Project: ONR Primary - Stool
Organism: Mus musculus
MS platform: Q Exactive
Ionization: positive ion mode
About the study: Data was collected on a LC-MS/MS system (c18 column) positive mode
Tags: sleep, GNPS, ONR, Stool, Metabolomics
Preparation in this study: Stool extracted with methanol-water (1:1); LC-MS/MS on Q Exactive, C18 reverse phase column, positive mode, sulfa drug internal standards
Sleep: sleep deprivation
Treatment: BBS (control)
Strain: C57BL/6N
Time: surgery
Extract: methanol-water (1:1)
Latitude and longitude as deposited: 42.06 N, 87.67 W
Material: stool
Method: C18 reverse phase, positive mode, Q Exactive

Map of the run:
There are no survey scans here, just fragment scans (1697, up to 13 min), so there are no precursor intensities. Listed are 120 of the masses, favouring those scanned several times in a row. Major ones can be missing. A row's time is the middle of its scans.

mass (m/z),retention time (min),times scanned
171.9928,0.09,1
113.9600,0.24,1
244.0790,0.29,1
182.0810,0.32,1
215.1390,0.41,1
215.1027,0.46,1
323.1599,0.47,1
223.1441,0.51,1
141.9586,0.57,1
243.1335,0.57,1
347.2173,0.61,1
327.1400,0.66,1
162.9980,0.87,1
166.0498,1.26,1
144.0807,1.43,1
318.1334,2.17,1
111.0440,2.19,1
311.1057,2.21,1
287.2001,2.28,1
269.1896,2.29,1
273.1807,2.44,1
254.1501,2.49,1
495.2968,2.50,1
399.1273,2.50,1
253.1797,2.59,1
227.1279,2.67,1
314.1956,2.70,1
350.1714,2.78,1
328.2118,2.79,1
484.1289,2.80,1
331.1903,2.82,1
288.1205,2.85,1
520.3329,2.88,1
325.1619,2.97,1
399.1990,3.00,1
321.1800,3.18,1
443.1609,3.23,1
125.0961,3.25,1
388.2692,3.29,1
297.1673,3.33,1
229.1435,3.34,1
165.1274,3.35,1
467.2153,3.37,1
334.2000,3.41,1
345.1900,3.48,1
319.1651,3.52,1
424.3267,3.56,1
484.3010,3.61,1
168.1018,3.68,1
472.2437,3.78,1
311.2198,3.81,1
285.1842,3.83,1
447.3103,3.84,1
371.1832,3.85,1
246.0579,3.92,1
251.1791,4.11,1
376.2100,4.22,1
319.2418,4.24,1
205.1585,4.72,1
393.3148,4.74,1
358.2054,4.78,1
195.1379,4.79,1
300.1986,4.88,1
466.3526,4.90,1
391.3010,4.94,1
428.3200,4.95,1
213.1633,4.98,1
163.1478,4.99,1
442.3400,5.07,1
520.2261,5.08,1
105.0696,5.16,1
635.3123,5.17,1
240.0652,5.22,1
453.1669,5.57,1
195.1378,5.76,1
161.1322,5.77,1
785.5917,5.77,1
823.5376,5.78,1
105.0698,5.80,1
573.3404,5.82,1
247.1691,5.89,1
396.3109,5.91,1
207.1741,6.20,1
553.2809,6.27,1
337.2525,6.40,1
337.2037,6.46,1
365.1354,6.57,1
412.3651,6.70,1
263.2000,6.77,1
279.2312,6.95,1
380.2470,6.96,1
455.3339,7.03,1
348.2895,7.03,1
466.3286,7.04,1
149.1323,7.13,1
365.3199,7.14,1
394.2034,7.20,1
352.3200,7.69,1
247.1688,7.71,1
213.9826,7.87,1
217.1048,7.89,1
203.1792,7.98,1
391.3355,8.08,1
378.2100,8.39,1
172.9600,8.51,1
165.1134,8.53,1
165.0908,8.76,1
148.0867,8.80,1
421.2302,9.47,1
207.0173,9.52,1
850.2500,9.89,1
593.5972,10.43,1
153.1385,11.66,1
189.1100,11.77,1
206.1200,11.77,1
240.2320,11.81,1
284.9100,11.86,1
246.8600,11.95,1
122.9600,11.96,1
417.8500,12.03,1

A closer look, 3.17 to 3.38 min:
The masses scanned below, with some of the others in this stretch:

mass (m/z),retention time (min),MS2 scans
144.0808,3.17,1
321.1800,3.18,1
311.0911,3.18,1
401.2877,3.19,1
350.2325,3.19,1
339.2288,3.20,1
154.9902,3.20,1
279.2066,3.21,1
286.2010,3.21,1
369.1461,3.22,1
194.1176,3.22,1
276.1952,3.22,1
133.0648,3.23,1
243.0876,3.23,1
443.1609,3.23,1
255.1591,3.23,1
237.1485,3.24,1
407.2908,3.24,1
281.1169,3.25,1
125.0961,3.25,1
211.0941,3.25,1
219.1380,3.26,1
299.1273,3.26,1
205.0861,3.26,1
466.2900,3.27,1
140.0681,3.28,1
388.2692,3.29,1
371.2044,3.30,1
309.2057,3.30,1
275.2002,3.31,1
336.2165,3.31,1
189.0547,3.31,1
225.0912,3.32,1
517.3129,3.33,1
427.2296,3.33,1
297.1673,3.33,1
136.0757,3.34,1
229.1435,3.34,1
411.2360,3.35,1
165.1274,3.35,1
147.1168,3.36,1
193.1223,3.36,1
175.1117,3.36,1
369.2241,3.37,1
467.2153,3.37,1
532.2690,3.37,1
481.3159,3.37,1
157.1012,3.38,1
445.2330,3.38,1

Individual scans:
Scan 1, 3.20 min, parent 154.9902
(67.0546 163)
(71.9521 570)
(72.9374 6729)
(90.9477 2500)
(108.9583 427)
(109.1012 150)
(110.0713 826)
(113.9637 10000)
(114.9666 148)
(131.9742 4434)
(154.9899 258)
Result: Reads as inorganic or metal-containing ion.

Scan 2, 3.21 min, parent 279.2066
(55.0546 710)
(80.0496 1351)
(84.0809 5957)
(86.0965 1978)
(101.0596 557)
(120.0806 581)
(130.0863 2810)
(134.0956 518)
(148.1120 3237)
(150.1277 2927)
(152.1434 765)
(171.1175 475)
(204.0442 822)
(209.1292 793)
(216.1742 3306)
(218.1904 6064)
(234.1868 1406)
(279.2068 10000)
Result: Best ion formula, uncertain: C16H27N2O2+. A better scan would help confirm this.
Peaks:
55.0546: C4H7+
80.0496: C5H6N+
84.0809: C5H10N+
86.0965: C5H12N+
101.0596: C5H9O2+
120.0806: C8H10N+
130.0863: C6H12NO2+
134.0956: C9H12N+
148.1120: C10H14N+
150.1277: C10H16N+
152.1434: C10H18N+
171.1175: C13H15+
209.1292: C11H17N2O2+
216.1742: C15H22N+
218.1904: C15H24N+
279.2068: C16H27N2O2+ (precursor)

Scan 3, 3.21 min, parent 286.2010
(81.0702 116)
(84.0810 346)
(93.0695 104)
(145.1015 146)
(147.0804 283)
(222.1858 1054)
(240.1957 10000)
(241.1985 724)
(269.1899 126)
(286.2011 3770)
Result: Ion formula C15H28NO4+; adduct and structure open. Class: Carboxylic acids and derivatives.
Peaks:
222.1858: C14H24NO+
240.1957: C14H26NO2+
286.2011: C15H28NO4+ (precursor)

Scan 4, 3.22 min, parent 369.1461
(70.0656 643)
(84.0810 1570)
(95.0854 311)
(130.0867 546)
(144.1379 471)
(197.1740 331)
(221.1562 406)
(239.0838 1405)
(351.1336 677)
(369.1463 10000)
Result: Fragments with one fitting formula: 130.0867 C6H12NO2+, 95.0854 C7H11+, 84.0810 C5H10N+, 70.0656 C4H8N+. Possible markers: 84.0810 (lysine or pipecolate immonium), 70.0656 (proline immonium).

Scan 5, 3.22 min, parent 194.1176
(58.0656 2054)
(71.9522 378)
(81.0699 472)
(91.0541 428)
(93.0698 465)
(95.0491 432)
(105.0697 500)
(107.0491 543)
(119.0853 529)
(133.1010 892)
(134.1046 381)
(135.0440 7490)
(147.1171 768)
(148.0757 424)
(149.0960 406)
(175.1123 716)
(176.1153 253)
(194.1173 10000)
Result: Ion formula C11H16NO2+; adduct and structure open.
Peaks:
58.0656: C3H8N+
81.0699: C6H9+
91.0541: C7H7+
93.0698: C7H9+
95.0491: C6H7O+
105.0697: C8H9+
107.0491: C7H7O+
119.0853: C9H11+
133.1010: C10H13+
135.0440: C8H7O2+
148.0757: C9H10NO+
149.0960: C10H13O+
194.1173: C11H16NO2+ (precursor)

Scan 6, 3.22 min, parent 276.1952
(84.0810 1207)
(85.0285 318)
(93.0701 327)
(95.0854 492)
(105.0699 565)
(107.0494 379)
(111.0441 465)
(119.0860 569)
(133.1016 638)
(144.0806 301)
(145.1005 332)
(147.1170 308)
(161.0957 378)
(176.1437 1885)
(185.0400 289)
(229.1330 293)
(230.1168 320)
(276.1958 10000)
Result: Best ion formula, uncertain: C17H26NO2+.
Peaks:
84.0810: C5H10N+
85.0285: C4H5O2+
93.0701: C7H9+
95.0854: C7H11+
105.0699: C8H9+
107.0494: C7H7O+
111.0441: C6H7O2+
119.0860: C9H11+
133.1016: C10H13+
144.0806: C10H10N+
145.1005: C11H13+
147.1170: C11H15+
161.0957: C11H13O+
176.1437: C12H18N+
276.1958: C17H26NO2+ (precursor)

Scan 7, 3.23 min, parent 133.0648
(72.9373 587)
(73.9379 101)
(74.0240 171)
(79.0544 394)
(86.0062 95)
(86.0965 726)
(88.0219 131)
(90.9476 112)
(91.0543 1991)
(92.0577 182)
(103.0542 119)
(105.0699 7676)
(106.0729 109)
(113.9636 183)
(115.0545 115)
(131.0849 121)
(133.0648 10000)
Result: Ion formula C9H9O+; adduct and structure open.
Peaks:
79.0544: C6H7+
91.0543: C7H7+
105.0699: C8H9+
133.0648: C9H9O+ (precursor)

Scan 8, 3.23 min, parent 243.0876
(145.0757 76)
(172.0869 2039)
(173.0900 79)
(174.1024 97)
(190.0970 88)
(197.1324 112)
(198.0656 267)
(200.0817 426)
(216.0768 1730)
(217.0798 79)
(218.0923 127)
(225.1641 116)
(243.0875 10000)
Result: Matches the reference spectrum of lumichrome. Formula C12H10N4O2, ion [M+H]+, structure Cc1cc2nc3nc(O)nc(O)c3nc2cc1C. No standard was run, so an isomer is possible.
Peaks:
145.0757: C9H9N2+
172.0869: C10H10N3+
198.0656: C11H8N3O+
200.0817: C11H10N3O+
216.0768: C11H10N3O2+
243.0875: C12H11N4O2+ (precursor)

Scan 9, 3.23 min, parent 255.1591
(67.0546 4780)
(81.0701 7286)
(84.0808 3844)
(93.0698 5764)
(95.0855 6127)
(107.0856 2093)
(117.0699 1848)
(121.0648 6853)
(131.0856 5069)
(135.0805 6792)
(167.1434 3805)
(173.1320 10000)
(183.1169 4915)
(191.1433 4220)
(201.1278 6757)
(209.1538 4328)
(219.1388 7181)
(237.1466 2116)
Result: Precursor loses 2 H2O to 219.1388, CH2O2 to 209.1538, 3 H2O to 201.1278, CH2O2 + H2O to 191.1433. Fragments with one fitting formula: 167.1434 C11H19O+, 135.0805 C9H11O+, 121.0648 C8H9O+, 107.0856 C8H11+, 95.0855 C7H11+, 93.0698 C7H9+, 84.0808 C5H10N+, 81.0701 C6H9+, 67.0546 C5H7+. Possible markers: 84.0808 (lysine or pipecolate immonium).

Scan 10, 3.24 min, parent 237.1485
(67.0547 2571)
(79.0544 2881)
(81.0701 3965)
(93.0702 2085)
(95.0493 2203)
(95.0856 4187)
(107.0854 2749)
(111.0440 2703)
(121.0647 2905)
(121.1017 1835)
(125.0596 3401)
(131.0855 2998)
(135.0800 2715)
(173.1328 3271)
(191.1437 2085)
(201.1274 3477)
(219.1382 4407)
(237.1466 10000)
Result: Precursor loses H2O to 219.1382, 2 H2O to 201.1274, CH2O2 to 191.1437, CH2O2 + H2O to 173.1328. Fragments with one fitting formula: 173.1328 C13H17+, 131.0855 C10H11+, 125.0596 C7H9O2+, 121.1017 C9H13+, 121.0647 C8H9O+, 111.0440 C6H7O2+, 107.0854 C8H11+, 95.0856 C7H11+, 95.0493 C6H7O+, 93.0702 C7H9+, 81.0701 C6H9+, 79.0544 C6H7+, 67.0547 C5H7+.

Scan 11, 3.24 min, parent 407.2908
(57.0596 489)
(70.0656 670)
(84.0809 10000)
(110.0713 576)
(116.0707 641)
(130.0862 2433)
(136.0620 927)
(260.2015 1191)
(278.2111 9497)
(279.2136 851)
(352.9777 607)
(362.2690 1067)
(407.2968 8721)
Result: Precursor loses CH3NO to 362.2690. Fragments with one fitting formula: 130.0862 C6H12NO2+, 116.0707 C5H10NO2+, 110.0713 C5H8N3+, 84.0809 C5H10N+, 70.0656 C4H8N+. Possible markers: 84.0809 (lysine or pipecolate immonium). Ranked ion formulas (unconfirmed): C23H39N2O4+, score 0.39.

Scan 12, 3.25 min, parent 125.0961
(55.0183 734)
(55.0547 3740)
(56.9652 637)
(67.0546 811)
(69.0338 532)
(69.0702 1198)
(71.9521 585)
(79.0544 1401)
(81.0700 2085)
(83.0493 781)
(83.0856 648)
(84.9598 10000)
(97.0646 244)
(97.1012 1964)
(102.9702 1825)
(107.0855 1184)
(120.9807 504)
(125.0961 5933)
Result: C8H13O+; most likely C8H12O as [M+H]+. No structure assigned.

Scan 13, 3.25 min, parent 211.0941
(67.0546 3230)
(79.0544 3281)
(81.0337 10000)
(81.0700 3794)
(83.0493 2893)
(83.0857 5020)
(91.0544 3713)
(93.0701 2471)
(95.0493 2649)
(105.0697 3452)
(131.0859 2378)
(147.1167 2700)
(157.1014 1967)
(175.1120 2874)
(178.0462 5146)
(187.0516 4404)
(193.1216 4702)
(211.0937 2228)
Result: Best ion formula, uncertain: C9H16NaO4+.
Possible structures for C9H16O4 [M+Na]+ (probability):
Azelaic acid, O=C(O)CCCCCCCC(=O)O (0.27)
Suberic acid monomethyl ester, COC(=O)CCCCCCC(=O)O (0.04)
not listed (0.69)
Peaks:
67.0546: C5H7+
79.0544: C6H7+
81.0337: C5H5O+
81.0700: C6H9+
83.0493: C5H7O+
83.0857: C6H11+
91.0544: C7H7+
93.0701: C7H9+
95.0493: C6H7O+
105.0697: C8H9+
211.0937: C9H16NaO4+ (precursor)

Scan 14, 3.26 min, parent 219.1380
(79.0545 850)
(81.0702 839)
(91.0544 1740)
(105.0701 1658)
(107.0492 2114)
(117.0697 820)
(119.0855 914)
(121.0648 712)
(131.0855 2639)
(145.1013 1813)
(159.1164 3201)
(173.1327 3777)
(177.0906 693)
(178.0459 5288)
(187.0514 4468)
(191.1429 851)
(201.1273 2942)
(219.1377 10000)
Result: Ion formula C14H19O2+; adduct and structure open.
Peaks:
79.0545: C6H7+
81.0702: C6H9+
91.0544: C7H7+
105.0701: C8H9+
107.0492: C7H7O+
117.0697: C9H9+
119.0855: C9H11+
121.0648: C8H9O+
131.0855: C10H11+
145.1013: C11H13+
159.1164: C12H15+
173.1327: C13H17+
177.0906: C11H13O2+
191.1429: C13H19O+
201.1273: C14H17O+
219.1377: C14H19O2+ (precursor)

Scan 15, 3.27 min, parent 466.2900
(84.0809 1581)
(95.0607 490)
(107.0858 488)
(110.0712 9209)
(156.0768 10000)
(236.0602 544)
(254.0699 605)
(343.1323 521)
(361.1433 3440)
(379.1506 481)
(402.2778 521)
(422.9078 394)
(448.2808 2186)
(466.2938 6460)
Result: Precursor loses H2O to 448.2808. Fragments with one fitting formula: 156.0768 C6H10N3O2+, 110.0712 C5H8N3+, 84.0809 C5H10N+. Possible markers: 110.0712 (histidine immonium), 84.0809 (lysine or pipecolate immonium).

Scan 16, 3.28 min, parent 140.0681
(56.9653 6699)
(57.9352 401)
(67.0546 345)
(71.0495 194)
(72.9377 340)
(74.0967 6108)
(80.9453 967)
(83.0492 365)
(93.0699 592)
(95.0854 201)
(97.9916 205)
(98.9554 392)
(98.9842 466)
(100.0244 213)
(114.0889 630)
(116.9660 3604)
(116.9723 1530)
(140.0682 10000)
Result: Best ion formula, uncertain: C5H11NNaO2+. This spectrum alone may not be enough to confirm it. Much of the strong signal is not assigned to this ion.

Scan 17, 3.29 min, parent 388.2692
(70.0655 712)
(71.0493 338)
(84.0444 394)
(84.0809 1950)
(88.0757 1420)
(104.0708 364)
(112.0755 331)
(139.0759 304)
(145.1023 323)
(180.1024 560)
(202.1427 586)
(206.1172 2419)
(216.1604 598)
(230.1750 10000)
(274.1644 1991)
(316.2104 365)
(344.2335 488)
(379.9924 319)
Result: Best ion formula, uncertain: C20H38NO6+. A better scan would help confirm this.
Peaks:
70.0655: C4H8N+
84.0809: C5H10N+
88.0757: C4H10NO+
180.1024: C10H14NO2+
202.1427: C10H20NO3+
206.1172: C12H16NO2+
230.1750: C12H24NO3+
274.1644: C13H24NO5+

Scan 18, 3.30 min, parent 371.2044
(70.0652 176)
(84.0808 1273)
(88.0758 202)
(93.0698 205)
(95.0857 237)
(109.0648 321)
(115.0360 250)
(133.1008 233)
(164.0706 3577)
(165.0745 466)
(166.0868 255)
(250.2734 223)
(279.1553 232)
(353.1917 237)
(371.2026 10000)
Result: Fragments with one fitting formula: 166.0868 C9H12NO2+, 133.1008 C10H13+, 109.0648 C7H9O+, 95.0857 C7H11+, 93.0698 C7H9+, 88.0758 C4H10NO+, 84.0808 C5H10N+. Possible markers: 84.0808 (lysine or pipecolate immonium).

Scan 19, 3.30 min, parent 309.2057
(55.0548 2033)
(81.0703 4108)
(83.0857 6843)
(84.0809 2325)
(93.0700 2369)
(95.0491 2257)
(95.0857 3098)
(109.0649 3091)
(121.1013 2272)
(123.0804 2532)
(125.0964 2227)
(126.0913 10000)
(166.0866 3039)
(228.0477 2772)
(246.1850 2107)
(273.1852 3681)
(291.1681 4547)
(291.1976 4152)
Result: Precursor loses 2 H2O to 273.1852. Fragments with one fitting formula: 125.0964 C8H13O+, 123.0804 C8H11O+, 121.1013 C9H13+, 109.0649 C7H9O+, 95.0857 C7H11+, 95.0491 C6H7O+, 93.0700 C7H9+, 84.0809 C5H10N+, 83.0857 C6H11+, 81.0703 C6H9+, 55.0548 C4H7+. Possible markers: 84.0809 (lysine or pipecolate immonium).

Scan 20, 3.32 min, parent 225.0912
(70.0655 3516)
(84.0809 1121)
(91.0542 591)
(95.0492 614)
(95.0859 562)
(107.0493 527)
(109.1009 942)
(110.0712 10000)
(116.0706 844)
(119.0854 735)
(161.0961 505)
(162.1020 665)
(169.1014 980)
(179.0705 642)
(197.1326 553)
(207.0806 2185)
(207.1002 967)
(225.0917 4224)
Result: Precursor loses H2O to 207.0806. Fragments with one fitting formula: 169.1014 C13H13+, 162.1020 C9H12N3+, 119.0854 C9H11+, 116.0706 C5H10NO2+, 110.0712 C5H8N3+, 107.0493 C7H7O+, 91.0542 C7H7+, 84.0809 C5H10N+, 70.0655 C4H8N+. Possible markers: 110.0712 (histidine immonium), 70.0655 (proline immonium).

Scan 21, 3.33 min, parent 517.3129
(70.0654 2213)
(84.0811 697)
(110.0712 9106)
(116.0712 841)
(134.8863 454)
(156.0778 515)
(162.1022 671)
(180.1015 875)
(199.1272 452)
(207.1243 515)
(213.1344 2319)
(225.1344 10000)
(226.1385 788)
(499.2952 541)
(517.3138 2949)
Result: Fragments with one fitting formula: 162.1022 C9H12N3+, 116.0712 C5H10NO2+, 110.0712 C5H8N3+, 84.0811 C5H10N+, 70.0654 C4H8N+. Possible markers: 110.0712 (histidine immonium), 70.0654 (proline immonium). Ranked ion formulas (unconfirmed): C26H41N6O5+, score 0.13.

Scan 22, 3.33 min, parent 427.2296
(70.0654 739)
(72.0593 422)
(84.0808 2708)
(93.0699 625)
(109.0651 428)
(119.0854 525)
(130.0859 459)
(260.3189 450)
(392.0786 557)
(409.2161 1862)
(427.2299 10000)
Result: Fragments with one fitting formula: 119.0854 C9H11+, 109.0651 C7H9O+, 93.0699 C7H9+, 84.0808 C5H10N+, 70.0654 C4H8N+. Possible markers: 84.0808 (lysine or pipecolate immonium), 70.0654 (proline immonium). Ranked ion formulas (unconfirmed): C17H35N2O10+, score 0.20.

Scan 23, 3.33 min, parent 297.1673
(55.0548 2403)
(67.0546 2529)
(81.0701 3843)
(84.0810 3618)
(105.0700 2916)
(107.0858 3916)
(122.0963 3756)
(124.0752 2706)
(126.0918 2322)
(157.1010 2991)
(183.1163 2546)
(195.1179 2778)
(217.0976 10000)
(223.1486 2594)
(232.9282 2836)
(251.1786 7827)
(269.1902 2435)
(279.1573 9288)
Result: Precursor loses H2O to 279.1573. Fragments with one fitting formula: 157.1010 C12H13+, 126.0918 C7H12NO+, 122.0963 C8H12N+, 107.0858 C8H11+, 105.0700 C8H9+, 84.0810 C5H10N+, 81.0701 C6H9+, 67.0546 C5H7+, 55.0548 C4H7+. Possible markers: 84.0810 (lysine or pipecolate immonium).

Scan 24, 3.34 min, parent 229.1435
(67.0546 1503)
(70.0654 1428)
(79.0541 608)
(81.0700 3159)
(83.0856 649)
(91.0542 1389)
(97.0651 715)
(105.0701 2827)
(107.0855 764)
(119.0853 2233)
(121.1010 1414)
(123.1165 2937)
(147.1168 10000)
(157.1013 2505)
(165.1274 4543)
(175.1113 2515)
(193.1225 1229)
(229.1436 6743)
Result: Precursor loses 2 H2O to 193.1225, 3 H2O to 175.1113, CH2O2 + H2O to 165.1274. Fragments with one fitting formula: 165.1274 C11H17O+, 123.1165 C9H15+, 121.1010 C9H13+, 107.0855 C8H11+, 97.0651 C6H9O+, 83.0856 C6H11+, 81.0700 C6H9+, 79.0541 C6H7+, 70.0654 C4H8N+, 67.0546 C5H7+.

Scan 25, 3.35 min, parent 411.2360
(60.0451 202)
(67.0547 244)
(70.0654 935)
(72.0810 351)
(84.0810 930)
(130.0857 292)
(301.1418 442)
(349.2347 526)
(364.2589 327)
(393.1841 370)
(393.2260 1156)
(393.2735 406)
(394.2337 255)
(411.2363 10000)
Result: Precursor loses H2O to 393.2260. Fragments with one fitting formula: 84.0810 C5H10N+, 72.0810 C4H10N+, 70.0654 C4H8N+, 67.0547 C5H7+, 60.0451 C2H6NO+. Possible markers: 84.0810 (lysine or pipecolate immonium), 70.0654 (proline immonium). Ranked ion formulas (unconfirmed): C21H32N4NaO3+, score 0.14.

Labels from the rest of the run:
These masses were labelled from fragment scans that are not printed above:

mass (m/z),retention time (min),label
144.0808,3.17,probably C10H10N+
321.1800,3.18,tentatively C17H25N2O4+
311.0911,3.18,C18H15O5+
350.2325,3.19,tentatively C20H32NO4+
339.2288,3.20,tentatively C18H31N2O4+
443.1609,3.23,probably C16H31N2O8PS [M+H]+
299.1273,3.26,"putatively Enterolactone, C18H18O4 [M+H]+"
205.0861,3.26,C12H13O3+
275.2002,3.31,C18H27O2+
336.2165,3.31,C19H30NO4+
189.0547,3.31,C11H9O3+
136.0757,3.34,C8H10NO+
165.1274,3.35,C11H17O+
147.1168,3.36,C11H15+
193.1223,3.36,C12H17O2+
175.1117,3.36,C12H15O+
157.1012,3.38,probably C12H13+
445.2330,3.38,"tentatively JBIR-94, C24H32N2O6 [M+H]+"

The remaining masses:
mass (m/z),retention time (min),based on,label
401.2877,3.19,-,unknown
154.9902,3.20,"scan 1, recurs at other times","probably an inorganic or metal-containing ion (perhaps background, or a peak's tail)"
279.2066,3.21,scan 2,tentatively C16H27N2O2+
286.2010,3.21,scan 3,C15H28NO4+
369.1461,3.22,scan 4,unknown
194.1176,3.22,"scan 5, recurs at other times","C11H16NO2+ (perhaps background, or a peak's tail)"
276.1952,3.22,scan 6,tentatively C17H26NO2+
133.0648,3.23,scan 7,C9H9O+
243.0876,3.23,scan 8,"putatively lumichrome, C12H10N4O2 [M+H]+"
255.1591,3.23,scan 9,unknown
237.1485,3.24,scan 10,unknown
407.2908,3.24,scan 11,unknown
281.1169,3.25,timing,probably [M+H-H2O]+ of the molecule that gives 299.1273 (putatively Enterolactone)
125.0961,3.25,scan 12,probably C8H12O [M+H]+
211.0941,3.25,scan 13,tentatively C9H16NaO4+
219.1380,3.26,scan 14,C14H19O2+
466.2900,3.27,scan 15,unknown
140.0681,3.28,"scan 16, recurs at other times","tentatively C5H11NNaO2+ (the spectrum may be mixed) (perhaps background, or a peak's tail)"
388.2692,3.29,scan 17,tentatively C20H38NO6+
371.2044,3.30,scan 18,unknown
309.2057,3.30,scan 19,unknown
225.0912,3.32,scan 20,unknown
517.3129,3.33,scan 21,unknown
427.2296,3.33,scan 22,unknown
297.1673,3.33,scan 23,unknown
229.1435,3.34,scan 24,unknown
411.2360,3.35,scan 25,unknown
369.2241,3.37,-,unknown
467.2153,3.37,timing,probably [M+Na]+ of the molecule that gives 445.2330 (tentatively JBIR-94)
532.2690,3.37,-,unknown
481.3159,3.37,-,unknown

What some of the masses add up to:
- At 3.26 min, 2 masses probably come from one molecule, putatively Enterolactone (C18H18O4): 299.1273 [M+H]+ and 281.1169 [M+H-H2O]+.
- At 3.38 min, 2 masses probably come from one molecule, tentatively JBIR-94 (C24H32N2O6): 445.2330 [M+H]+ and 467.2153 [M+Na]+.